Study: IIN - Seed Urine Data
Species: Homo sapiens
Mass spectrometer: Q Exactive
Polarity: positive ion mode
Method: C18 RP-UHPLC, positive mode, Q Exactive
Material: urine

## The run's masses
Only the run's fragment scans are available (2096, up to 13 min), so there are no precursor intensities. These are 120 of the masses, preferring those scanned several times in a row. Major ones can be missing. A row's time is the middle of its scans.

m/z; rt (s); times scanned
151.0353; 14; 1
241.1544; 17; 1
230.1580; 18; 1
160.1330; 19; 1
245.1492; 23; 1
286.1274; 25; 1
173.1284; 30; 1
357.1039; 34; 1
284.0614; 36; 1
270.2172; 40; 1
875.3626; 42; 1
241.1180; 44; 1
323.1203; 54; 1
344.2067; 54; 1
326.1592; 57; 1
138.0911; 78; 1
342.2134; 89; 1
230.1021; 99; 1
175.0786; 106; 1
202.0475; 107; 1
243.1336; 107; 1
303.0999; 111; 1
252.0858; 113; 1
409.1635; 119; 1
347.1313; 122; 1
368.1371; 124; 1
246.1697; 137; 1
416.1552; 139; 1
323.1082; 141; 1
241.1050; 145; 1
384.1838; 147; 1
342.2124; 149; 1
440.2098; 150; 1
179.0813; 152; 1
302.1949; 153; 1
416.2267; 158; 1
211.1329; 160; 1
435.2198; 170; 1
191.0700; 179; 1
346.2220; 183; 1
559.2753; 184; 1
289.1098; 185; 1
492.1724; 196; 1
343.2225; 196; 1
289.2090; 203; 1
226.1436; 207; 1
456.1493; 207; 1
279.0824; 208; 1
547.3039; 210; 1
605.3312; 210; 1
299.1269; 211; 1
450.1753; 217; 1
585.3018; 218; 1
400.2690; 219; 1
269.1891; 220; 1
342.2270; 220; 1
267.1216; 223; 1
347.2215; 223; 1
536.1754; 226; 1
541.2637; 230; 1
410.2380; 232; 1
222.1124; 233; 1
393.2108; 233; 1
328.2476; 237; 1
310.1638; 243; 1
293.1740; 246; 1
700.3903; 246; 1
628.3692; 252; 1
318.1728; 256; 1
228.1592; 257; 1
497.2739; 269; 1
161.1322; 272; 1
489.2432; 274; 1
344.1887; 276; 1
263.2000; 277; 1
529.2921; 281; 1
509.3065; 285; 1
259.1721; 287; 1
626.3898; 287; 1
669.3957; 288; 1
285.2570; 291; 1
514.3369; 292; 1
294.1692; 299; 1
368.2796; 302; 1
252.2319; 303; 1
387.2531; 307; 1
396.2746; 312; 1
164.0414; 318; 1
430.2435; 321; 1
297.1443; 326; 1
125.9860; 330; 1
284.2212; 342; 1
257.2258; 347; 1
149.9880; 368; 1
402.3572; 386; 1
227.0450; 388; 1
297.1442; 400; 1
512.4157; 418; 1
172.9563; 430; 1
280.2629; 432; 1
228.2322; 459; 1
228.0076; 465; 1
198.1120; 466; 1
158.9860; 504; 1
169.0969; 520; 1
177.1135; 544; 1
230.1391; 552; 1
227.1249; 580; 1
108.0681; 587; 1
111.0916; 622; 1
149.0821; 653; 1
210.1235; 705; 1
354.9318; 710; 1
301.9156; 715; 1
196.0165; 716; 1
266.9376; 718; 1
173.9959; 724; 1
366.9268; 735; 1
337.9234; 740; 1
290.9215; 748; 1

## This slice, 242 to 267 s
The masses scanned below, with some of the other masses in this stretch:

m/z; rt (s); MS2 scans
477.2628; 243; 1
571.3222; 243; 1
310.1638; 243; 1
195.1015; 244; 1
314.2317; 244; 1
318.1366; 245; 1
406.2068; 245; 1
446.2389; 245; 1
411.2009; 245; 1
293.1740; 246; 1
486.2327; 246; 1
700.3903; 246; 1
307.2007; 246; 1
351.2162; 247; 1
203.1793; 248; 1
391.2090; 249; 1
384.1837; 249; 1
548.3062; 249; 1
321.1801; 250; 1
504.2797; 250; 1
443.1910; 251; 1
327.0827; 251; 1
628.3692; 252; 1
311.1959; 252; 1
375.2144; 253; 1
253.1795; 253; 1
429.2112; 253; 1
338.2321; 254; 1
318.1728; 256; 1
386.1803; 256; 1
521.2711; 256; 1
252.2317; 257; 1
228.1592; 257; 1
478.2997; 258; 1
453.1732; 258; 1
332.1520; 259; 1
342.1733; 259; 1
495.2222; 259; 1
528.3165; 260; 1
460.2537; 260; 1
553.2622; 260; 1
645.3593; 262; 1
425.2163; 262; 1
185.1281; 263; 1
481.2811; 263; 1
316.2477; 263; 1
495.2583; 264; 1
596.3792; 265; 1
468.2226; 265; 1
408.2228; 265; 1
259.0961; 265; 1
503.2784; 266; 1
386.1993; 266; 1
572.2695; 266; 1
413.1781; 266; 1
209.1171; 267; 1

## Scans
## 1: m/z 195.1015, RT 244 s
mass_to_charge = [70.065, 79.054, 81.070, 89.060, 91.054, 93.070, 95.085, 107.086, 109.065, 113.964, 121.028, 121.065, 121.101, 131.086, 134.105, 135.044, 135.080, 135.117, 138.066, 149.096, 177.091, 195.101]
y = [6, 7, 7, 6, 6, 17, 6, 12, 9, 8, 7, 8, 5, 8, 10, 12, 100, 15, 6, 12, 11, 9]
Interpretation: Ion formula C11H15O3+; adduct and structure open. Estimated probability 1.00.
Assigned peaks:
195.101 C11H15O3+ (precursor)
177.091 C11H13O2+ loss of H2O
149.096 C10H13O+ loss of CH2O2
135.080 C9H11O+ loss of C2H4O2
135.044 C8H7O2+ loss of C3H8O
131.086 C10H11+ loss of CH2O2 + H2O
121.101 C9H13+ loss of C2H2O3
121.065 C8H9O+ loss of C3H6O2
121.028 C7H5O2+ loss of C4H10O
109.065 C7H9O+ loss of C4H6O2
107.086 C8H11+ loss of C3H4O3
95.085 C7H11+ loss of C4H4O3
93.070 C7H9+ loss of C4H6O3
91.054 C7H7+ loss of C4H8O3
81.070 C6H9+ loss of C5H6O3
79.054 C6H7+ loss of C5H8O3

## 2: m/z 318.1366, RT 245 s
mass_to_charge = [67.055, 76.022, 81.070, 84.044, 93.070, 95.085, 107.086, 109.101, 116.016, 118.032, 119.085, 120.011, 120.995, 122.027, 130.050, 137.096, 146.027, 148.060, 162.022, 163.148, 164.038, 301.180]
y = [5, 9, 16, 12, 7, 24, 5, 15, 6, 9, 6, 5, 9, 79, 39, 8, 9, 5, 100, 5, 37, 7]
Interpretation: Tentative composition C14H24NO5S+. Estimated probability 0.53.
Assigned peaks:
164.038 C5H10NO3S+ loss of C9H14O2
163.148 C12H19+ loss of C2H5NO5S
162.022 C5H8NO3S+ loss of C9H16O2
148.060 C5H10NO4+ loss of C9H14OS
146.027 C5H8NO2S+ loss of C9H16O3
137.096 C9H13O+ loss of C5H11NO4S
130.050 C5H8NO3+ loss of C9H16O2S
122.027 C3H8NO2S+ loss of C11H16O3
120.995 C3H5O3S+ loss of C11H19NO2
120.011 C3H6NO2S+ loss of C11H18O3
119.085 C9H11+ loss of C5H13NO5S
118.032 C4H8NOS+
116.016 C4H6NOS+
109.101 C8H13+
107.086 C8H11+
95.085 C7H11+
93.070 C7H9+
84.044 C4H6NO+
81.070 C6H9+
76.022 C2H6NS+
67.055 C5H7+

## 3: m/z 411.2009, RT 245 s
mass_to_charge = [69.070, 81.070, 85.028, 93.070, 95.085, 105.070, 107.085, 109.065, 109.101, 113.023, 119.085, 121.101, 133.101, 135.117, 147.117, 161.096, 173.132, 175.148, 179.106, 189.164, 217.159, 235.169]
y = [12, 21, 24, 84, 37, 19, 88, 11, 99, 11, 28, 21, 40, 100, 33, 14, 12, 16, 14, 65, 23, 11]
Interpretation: Tentative composition C21H31O8+. Estimated probability 0.81.
Assigned peaks:
235.169 C15H23O2+ loss of C6H8O6
217.159 C15H21O+ loss of C6H10O7
189.164 C14H21+
179.106 C11H15O2+
175.148 C13H19+
173.132 C13H17+
161.096 C11H13O+
147.117 C11H15+
135.117 C10H15+
133.101 C10H13+
121.101 C9H13+
119.085 C9H11+
113.023 C5H5O3+
109.101 C8H13+
109.065 C7H9O+
107.085 C8H11+
105.070 C8H9+
95.085 C7H11+
93.070 C7H9+
85.028 C4H5O2+
81.070 C6H9+
69.070 C5H9+

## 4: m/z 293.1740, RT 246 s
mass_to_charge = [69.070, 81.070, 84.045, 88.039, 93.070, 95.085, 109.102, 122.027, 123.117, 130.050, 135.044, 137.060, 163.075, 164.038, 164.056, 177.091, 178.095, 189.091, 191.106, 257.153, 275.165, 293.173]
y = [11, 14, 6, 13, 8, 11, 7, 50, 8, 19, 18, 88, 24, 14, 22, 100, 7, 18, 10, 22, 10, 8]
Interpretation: C17H25O4+; most likely C17H24O4 as [M+H]+. No structure assigned. Estimated probability 0.90.
Assigned peaks:
293.173 C17H25O4+ (precursor)
275.165 C17H23O3+ loss of H2O
257.153 C17H21O2+ loss of 2 H2O
191.106 C12H15O2+ loss of C5H10O2
189.091 C12H13O2+ loss of C5H12O2
177.091 C11H13O2+ loss of C6H12O2
163.075 C10H11O2+ loss of C7H14O2
137.060 C8H9O2+ loss of C9H16O2
135.044 C8H7O2+ loss of C9H18O2
123.117 C9H15+ loss of C8H10O4
109.102 C8H13+ loss of C9H12O4
95.085 C7H11+ loss of C10H14O4
93.070 C7H9+
81.070 C6H9+
69.070 C5H9+
Ranked candidates for C17H24O4 [M+H]+:
0.22 Cc1cc(O)cc2c1OC(C)(CCCC(C)C(=O)O)CC2
0.09 Cc1cc(O)cc2c1OC(C)(CCC=C(CO)CO)CC2
0.69 something else

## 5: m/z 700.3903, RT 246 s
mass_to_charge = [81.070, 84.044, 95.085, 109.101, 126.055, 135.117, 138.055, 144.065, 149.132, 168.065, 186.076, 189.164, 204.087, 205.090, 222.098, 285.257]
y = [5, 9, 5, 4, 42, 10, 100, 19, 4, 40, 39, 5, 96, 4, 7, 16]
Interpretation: Ion formula C35H58NO13+; adduct and structure open. Estimated probability 0.92. Class: Steroids and steroid derivatives.
Assigned peaks:
285.257 C21H33+
222.098 C8H16NO6+
204.087 C8H14NO5+
189.164 C14H21+
186.076 C8H12NO4+
168.065 C8H10NO3+
149.132 C11H17+
144.065 C6H10NO3+
138.055 C7H8NO2+
135.117 C10H15+
126.055 C6H8NO2+
109.101 C8H13+
95.085 C7H11+
84.044 C4H6NO+
81.070 C6H9+

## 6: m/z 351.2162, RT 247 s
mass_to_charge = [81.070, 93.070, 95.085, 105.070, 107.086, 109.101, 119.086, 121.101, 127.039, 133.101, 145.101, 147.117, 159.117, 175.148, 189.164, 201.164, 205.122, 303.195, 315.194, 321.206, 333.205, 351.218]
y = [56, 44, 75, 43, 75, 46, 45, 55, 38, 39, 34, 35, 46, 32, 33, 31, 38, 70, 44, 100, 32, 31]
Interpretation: Ion formula C20H31O5+; adduct and structure open. Estimated probability 1.00.
Assigned peaks:
351.218 C20H31O5+ (precursor)
333.205 C20H29O4+ loss of H2O
321.206 C19H29O4+ loss of CH2O
315.194 C20H27O3+ loss of 2 H2O
303.195 C19H27O3+ loss of CH4O2
205.122 C13H17O2+ loss of C7H14O3
201.164 C15H21+ loss of C5H10O5
189.164 C14H21+ loss of C6H10O5
175.148 C13H19+ loss of C7H12O5
159.117 C12H15+ loss of C8H16O5
147.117 C11H15+
145.101 C11H13+
133.101 C10H13+
127.039 C6H7O3+
121.101 C9H13+
119.086 C9H11+
109.101 C8H13+
107.086 C8H11+
105.070 C8H9+
95.085 C7H11+
93.070 C7H9+
81.070 C6H9+

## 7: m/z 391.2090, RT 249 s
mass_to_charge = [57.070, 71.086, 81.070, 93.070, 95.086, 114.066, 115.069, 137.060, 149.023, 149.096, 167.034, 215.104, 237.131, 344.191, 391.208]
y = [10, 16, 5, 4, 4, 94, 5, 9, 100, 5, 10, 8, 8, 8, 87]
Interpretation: C20H32NaO6+; most likely C20H32O6 as [M+Na]+. No structure assigned. Estimated probability 0.90.
Assigned peaks:
391.208 C20H32NaO6+ (precursor)
215.104 C12H16NaO2+ loss of C8H16O4
167.034 C8H7O4+
149.096 C10H13O+
149.023 C8H5O3+
137.060 C8H9O2+
95.086 C7H11+
93.070 C7H9+
81.070 C6H9+
71.086 C5H11+
57.070 C4H9+

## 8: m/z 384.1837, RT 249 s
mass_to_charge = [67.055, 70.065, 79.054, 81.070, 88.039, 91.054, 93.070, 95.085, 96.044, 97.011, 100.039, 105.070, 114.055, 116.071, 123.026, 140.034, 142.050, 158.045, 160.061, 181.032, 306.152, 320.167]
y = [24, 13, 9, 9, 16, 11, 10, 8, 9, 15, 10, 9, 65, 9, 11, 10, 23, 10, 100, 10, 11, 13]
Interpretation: Formula only (level 4): C19H29NO5S, [M+H]+.
Assigned peaks:
320.167 C18H26NO2S+ loss of CH2O2 + H2O
306.152 C17H24NO2S+ loss of C2H6O3
181.032 C9H9O2S+
160.061 C6H10NO4+
158.045 C6H8NO4+
142.050 C6H8NO3+
140.034 C6H6NO3+
123.026 C7H7S+
116.071 C5H10NO2+
114.055 C5H8NO2+
105.070 C8H9+
100.039 C4H6NO2+
97.011 C5H5S+
96.044 C5H6NO+
95.085 C7H11+
93.070 C7H9+
91.054 C7H7+
88.039 C3H6NO2+
81.070 C6H9+
79.054 C6H7+
70.065 C4H8N+
67.055 C5H7+

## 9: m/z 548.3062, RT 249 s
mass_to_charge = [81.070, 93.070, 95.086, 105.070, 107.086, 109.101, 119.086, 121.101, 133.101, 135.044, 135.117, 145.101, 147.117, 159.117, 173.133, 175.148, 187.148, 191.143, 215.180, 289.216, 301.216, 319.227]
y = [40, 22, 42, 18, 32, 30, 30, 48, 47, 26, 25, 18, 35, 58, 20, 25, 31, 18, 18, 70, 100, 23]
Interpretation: C26H46NO11+; most likely C26H42O11 as [M+NH4]+. No structure assigned. Estimated probability 0.98.
Assigned peaks:
319.227 C20H31O3+
301.216 C20H29O2+
289.216 C19H29O2+
215.180 C16H23+
191.143 C13H19O+
187.148 C14H19+
175.148 C13H19+
173.133 C13H17+
159.117 C12H15+
147.117 C11H15+
145.101 C11H13+
135.117 C10H15+
135.044 C8H7O2+
133.101 C10H13+
121.101 C9H13+
119.086 C9H11+
109.101 C8H13+
107.086 C8H11+
105.070 C8H9+
95.086 C7H11+
93.070 C7H9+
81.070 C6H9+

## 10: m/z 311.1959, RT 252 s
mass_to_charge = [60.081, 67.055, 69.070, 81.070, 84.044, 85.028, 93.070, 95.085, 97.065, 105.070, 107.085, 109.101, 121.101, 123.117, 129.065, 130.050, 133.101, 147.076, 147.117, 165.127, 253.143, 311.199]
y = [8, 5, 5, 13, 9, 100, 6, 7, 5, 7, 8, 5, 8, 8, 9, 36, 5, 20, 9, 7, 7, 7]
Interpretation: C16H27N2O4+; most likely C16H26N2O4 as [M+H]+. No structure assigned. Estimated probability 0.84. Class: Carboxylic acids and derivatives.
Assigned peaks:
311.199 C16H27N2O4+ (precursor)
253.143 C14H21O4+ loss of C2H6N2
165.127 C11H17O+ loss of C5H10N2O3
147.117 C11H15+ loss of C5H12N2O4
147.076 C5H11N2O3+ loss of C11H16O
133.101 C10H13+ loss of C6H14N2O4
130.050 C5H8NO3+ loss of C11H19NO
129.065 C5H9N2O2+ loss of C11H18O2
123.117 C9H15+ loss of C7H12N2O4
121.101 C9H13+ loss of C7H14N2O4
109.101 C8H13+
107.085 C8H11+
105.070 C8H9+
97.065 C6H9O+
95.085 C7H11+
93.070 C7H9+
85.028 C4H5O2+
84.044 C4H6NO+
81.070 C6H9+
69.070 C5H9+
67.055 C5H7+
60.081 C3H10N+

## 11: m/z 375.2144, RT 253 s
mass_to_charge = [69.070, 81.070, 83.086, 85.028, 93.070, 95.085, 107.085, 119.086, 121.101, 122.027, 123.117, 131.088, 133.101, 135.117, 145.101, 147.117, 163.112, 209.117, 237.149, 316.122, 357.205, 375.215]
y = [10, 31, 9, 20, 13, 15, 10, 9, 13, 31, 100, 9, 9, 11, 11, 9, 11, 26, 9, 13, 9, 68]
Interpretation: C20H32NaO5+; most likely C20H32O5 as [M+Na]+. No structure assigned. Estimated probability 0.95.
Assigned peaks:
375.215 C20H32NaO5+ (precursor)
357.205 C20H30NaO4+ loss of H2O
237.149 C14H21O3+ loss of C6H11NaO2
209.117 C12H17O3+ loss of C8H15NaO2
163.112 C11H15O+
147.117 C11H15+
145.101 C11H13+
135.117 C10H15+
133.101 C10H13+
123.117 C9H15+
121.101 C9H13+
119.086 C9H11+
107.085 C8H11+
95.085 C7H11+
93.070 C7H9+
85.028 C4H5O2+
83.086 C6H11+
81.070 C6H9+
69.070 C5H9+

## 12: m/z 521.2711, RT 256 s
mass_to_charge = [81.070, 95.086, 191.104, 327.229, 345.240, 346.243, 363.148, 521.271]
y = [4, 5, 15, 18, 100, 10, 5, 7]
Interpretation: C26H42NaO9+; most likely C26H42O9 as [M+Na]+. No structure assigned. Estimated probability 0.92.
Assigned peaks:
521.271 C26H42NaO9+ (precursor)
345.240 C20H34NaO3+ loss of C6H8O6
327.229 C20H32NaO2+ loss of C6H10O7
191.104 C10H16NaO2+
95.086 C7H11+
81.070 C6H9+

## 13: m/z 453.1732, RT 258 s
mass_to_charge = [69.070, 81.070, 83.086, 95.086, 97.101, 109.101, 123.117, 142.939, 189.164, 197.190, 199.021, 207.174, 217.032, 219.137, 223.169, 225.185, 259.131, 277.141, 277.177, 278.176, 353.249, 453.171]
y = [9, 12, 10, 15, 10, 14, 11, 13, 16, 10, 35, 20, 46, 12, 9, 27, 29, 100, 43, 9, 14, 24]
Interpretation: C20H30NaO10+; most likely C20H30O10 as [M+Na]+. No structure assigned. Estimated probability 0.91.
Assigned peaks:
453.171 C20H30NaO10+ (precursor)
277.177 C15H26NaO3+ loss of C5H4O7
277.141 C14H22NaO4+ loss of C6H8O6
259.131 C14H20NaO3+ loss of C6H10O7
225.185 C14H25O2+
223.169 C14H23O2+
219.137 C14H19O2+
217.032 C6H10NaO7+
207.174 C14H23O+
199.021 C6H8NaO6+
197.190 C13H25O+
189.164 C14H21+
123.117 C9H15+
109.101 C8H13+
97.101 C7H13+
95.086 C7H11+
83.086 C6H11+
81.070 C6H9+
69.070 C5H9+

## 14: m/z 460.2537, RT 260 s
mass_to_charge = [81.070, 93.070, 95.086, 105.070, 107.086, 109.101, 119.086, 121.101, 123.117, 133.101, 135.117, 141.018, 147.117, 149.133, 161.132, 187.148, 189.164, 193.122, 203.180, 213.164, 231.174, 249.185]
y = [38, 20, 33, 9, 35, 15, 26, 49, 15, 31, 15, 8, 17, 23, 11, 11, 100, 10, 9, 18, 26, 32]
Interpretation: C22H38NO9+; most likely C22H34O9 as [M+NH4]+. No structure assigned. Estimated probability 0.99.
Assigned peaks:
249.185 C16H25O2+
231.174 C16H23O+
213.164 C16H21+
203.180 C15H23+
193.122 C12H17O2+
189.164 C14H21+
187.148 C14H19+
161.132 C12H17+
149.133 C11H17+
147.117 C11H15+
141.018 C6H5O4+
135.117 C10H15+
133.101 C10H13+
123.117 C9H15+
121.101 C9H13+
119.086 C9H11+
109.101 C8H13+
107.086 C8H11+
105.070 C8H9+
95.086 C7H11+
93.070 C7H9+
81.070 C6H9+

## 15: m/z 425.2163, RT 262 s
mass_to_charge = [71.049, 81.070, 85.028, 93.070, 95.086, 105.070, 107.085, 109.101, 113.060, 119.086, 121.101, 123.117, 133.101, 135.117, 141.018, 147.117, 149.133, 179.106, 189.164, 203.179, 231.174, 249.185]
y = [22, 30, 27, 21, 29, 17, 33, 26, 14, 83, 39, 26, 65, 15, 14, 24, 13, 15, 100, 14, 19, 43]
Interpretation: Elutes with scan 14, and together they fit one molecule, C22H34O9, as [M+NH4]+ there and [M+H-H2O]+ here. That would make the ion C22H33O8+.
Assigned peaks:
249.185 C16H25O2+ loss of C6H8O6
231.174 C16H23O+ loss of C6H10O7
203.179 C15H23+
189.164 C14H21+
179.106 C11H15O2+
149.133 C11H17+
147.117 C11H15+
141.018 C6H5O4+
135.117 C10H15+
133.101 C10H13+
123.117 C9H15+
121.101 C9H13+
119.086 C9H11+
113.060 C6H9O2+
109.101 C8H13+
107.085 C8H11+
105.070 C8H9+
95.086 C7H11+
93.070 C7H9+
85.028 C4H5O2+
81.070 C6H9+
71.049 C4H7O+

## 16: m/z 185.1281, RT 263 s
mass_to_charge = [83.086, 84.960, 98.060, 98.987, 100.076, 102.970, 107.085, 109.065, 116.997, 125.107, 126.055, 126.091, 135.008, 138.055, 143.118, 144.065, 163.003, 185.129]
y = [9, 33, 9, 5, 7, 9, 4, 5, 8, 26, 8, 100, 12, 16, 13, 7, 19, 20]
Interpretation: C9H17N2O2+; most likely C9H16N2O2 as [M+H]+. No structure assigned. Estimated probability 0.76.
Assigned peaks:
185.129 C9H17N2O2+ (precursor)
143.118 C7H15N2O+ loss of C2H2O
126.091 C7H12NO+ loss of C2H5NO
126.055 C6H8NO2+ loss of C3H9N
125.107 C7H13N2+ loss of C2H4O2
109.065 C7H9O+ loss of C2H8N2O
107.085 C8H11+ loss of CH6N2O2
100.076 C5H10NO+ loss of C4H7NO
98.060 C5H8NO+ loss of C4H9NO
83.086 C6H11+ loss of C3H6N2O2
Ranked candidates for C9H16N2O2 [M+H]+:
0.46 N-[3-(2-oxopyrrolidin-1-yl)propyl]acetamide, CC(=O)NCCCN1CCCC1=O
0.54 something else

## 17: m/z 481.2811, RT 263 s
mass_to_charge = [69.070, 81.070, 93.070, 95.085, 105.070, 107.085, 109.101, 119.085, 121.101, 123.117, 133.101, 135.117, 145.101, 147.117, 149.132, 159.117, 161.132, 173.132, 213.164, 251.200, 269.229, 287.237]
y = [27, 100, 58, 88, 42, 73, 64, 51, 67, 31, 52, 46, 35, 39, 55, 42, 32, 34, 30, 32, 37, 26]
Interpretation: By mass alone: 173.132 C13H17+, 161.132 C12H17+, 159.117 C12H15+, 149.132 C11H17+, 147.117 C11H15+, 145.101 C11H13+, 135.117 C10H15+, 133.101 C10H13+, 123.117 C9H15+, 121.101 C9H13+, 119.085 C9H11+, 109.101 C8H13+, 107.085 C8H11+, 105.070 C8H9+, 95.085 C7H11+, 93.070 C7H9+, 81.070 C6H9+, 69.070 C5H9+. Formula candidates: C26H41O8+, score 0.20.

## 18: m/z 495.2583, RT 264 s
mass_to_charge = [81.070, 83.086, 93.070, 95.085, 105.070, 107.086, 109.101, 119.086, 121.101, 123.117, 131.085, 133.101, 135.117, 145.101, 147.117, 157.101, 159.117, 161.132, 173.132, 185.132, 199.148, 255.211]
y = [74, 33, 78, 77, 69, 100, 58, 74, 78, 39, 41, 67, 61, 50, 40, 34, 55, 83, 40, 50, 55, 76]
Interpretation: Ion formula C26H39O9+; adduct and structure open. Estimated probability 0.93.
Assigned peaks:
255.211 C19H27+
199.148 C15H19+
185.132 C14H17+
173.132 C13H17+
161.132 C12H17+
159.117 C12H15+
157.101 C12H13+
147.117 C11H15+
145.101 C11H13+
135.117 C10H15+
133.101 C10H13+
131.085 C10H11+
123.117 C9H15+
121.101 C9H13+
119.086 C9H11+
109.101 C8H13+
107.086 C8H11+
105.070 C8H9+
95.085 C7H11+
93.070 C7H9+
83.086 C6H11+
81.070 C6H9+

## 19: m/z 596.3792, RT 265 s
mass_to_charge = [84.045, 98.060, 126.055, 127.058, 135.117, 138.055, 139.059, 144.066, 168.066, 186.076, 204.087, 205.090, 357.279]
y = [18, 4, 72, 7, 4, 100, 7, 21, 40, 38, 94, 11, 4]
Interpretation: Tentatively CC(=O)NC1C(OC2CC3C4CCC(C(C)CCC(=O)O)C4(C)CCC3C3(C)CCC(O)CC23)OC(CO)C(O)C1O or a related isomer (C32H53NO9, [M+H]+). Estimated probability 0.52. Class: Steroids and steroid derivatives.
Assigned peaks:
357.279 C24H37O2+
204.087 C8H14NO5+
186.076 C8H12NO4+
168.066 C8H10NO3+
144.066 C6H10NO3+
138.055 C7H8NO2+
135.117 C10H15+
126.055 C6H8NO2+
98.060 C5H8NO+
84.045 C4H6NO+
Ranked candidates for C32H53NO9 [M+H]+:
0.11 CC(=O)NC1C(OC2CC3C4CCC(C(C)CCC(=O)O)C4(C)CCC3C3(C)CCC(O)CC23)OC(CO)C(O)C1O
0.08 CC(=O)NC1C(OC2CCC3(C)C(C2)CC(O)C2C3CCC3(C)C(C(C)CCC(=O)O)CCC23)OC(CO)C(O)C1O
0.05 CC(=O)NC1C(OC2CC3CC(O)CCC3(C)C3CCC4(C)C(C(C)CCC(=O)O)CCC4C23)OC(CO)C(O)C1O
0.05 CC(=O)NC1C(OC2CCC3(C)C(CCC4C3CC(O)C3(C)C(C(C)CCC(=O)O)CCC43)C2)OC(CO)C(O)C1O
0.04 CC(=O)NC1C(OC2CCC3(C)C(C2)C(O)CC2C4CCC(C(C)CCC(=O)O)C4(C)CCC23)OC(CO)C(O)C1O
0.67 something else

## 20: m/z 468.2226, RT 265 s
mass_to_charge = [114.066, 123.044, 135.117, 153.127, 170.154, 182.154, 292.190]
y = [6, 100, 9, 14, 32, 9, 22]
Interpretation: Tentative composition C23H34NO9+. Estimated probability 0.51.
Assigned peaks:
292.190 C17H26NO3+ loss of C6H8O6
182.154 C11H20NO+
170.154 C10H20NO+
153.127 C10H17O+
135.117 C10H15+
123.044 C7H7O2+

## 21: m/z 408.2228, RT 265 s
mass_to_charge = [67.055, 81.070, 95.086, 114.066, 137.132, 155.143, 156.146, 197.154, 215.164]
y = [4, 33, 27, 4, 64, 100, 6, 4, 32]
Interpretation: C18H34NO9+; most likely C18H30O9 as [M+NH4]+. No structure assigned. Estimated probability 0.82.
Assigned peaks:
215.164 C12H23O3+ loss of C6H11NO6
197.154 C12H21O2+
155.143 C10H19O+
137.132 C10H17+
95.086 C7H11+
81.070 C6H9+
67.055 C5H7+

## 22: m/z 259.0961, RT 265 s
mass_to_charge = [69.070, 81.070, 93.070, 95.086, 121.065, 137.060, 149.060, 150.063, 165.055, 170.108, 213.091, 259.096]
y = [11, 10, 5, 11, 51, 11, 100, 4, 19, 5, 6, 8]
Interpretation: Ion formula C15H15O4+; adduct and structure open. Estimated probability 1.00. Class: Stilbenes.
Assigned peaks:
259.096 C15H15O4+ (precursor)
213.091 C14H13O2+ loss of CH2O2
165.055 C9H9O3+ loss of C6H6O
149.060 C9H9O2+ loss of C6H6O2
137.060 C8H9O2+ loss of C7H6O2
121.065 C8H9O+ loss of C7H6O3
95.086 C7H11+ loss of C8H4O4
93.070 C7H9+ loss of C8H6O4
81.070 C6H9+ loss of C9H6O4
69.070 C5H9+ loss of C10H6O4

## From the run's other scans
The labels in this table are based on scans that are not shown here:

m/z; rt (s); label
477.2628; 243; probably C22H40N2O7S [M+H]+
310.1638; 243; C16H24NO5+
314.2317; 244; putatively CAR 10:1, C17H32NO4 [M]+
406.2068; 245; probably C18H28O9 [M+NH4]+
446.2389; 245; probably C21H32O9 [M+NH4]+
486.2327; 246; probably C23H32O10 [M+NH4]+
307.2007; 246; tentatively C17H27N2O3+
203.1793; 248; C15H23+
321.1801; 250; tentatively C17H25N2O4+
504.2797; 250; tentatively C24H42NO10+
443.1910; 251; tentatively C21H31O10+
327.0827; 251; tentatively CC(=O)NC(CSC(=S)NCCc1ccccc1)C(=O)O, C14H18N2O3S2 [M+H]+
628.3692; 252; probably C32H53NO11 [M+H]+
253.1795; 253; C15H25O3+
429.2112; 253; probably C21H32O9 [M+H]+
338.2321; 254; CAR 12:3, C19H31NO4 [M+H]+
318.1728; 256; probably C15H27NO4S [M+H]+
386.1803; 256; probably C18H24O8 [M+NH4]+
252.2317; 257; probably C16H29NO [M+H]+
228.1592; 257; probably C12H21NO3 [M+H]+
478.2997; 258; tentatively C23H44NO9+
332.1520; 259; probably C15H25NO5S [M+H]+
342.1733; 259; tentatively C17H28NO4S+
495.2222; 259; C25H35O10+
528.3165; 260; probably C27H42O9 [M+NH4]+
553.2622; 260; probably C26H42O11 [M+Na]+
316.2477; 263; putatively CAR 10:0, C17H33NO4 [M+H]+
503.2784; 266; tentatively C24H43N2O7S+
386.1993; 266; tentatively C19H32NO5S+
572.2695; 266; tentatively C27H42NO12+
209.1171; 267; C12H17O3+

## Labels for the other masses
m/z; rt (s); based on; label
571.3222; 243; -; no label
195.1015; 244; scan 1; C11H15O3+
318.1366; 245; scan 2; tentatively C14H24NO5S+
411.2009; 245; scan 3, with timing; probably [M+H-H2O]+ of the molecule that gives 446.2389 (C21H32O9)
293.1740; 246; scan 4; probably C17H24O4 [M+H]+
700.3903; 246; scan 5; C35H58NO13+
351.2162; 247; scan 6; C20H31O5+
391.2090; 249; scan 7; probably C20H32O6 [M+Na]+
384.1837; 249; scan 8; probably C19H29NO5S [M+H]+
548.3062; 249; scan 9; probably C26H42O11 [M+NH4]+
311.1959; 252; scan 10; probably C16H26N2O4 [M+H]+
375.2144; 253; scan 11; probably C20H32O5 [M+Na]+
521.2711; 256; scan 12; probably C26H42O9 [M+Na]+
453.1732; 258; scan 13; probably C20H30O10 [M+Na]+
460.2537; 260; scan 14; probably C22H34O9 [M+NH4]+
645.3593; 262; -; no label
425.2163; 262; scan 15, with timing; probably [M+H-H2O]+ of the molecule that gives 460.2537 (C22H34O9)
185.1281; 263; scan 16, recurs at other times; probably C9H16N2O2 [M+H]+ (perhaps background, or a peak's tail)
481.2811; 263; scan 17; no label
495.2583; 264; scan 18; C26H39O9+
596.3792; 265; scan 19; tentatively CC(=O)NC1C(OC2CC3C4CCC(C(C)CCC(=O)O)C4(C)CCC3C3(C)CCC(O)CC23)OC(CO)C(O)C1O or an isomer, C32H53NO9 [M+H]+
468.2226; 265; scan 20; tentatively C23H34NO9+
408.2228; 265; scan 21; probably C18H30O9 [M+NH4]+
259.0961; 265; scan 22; C15H15O4+
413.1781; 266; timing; probably [M+Na]+ of the molecule that gives 408.2228 (C18H30O9)

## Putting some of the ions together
- At 245 s, 2 masses probably come from one molecule, C21H32O9: 446.2389 [M+NH4]+ and 411.2009 [M+H-H2O]+.
- At 260 s, 2 masses probably come from one molecule, C22H34O9: 460.2537 [M+NH4]+ and 425.2163 [M+H-H2O]+.
- At 265 s, 2 masses probably come from one molecule, C18H30O9: 408.2228 [M+NH4]+ and 413.1781 [M+Na]+.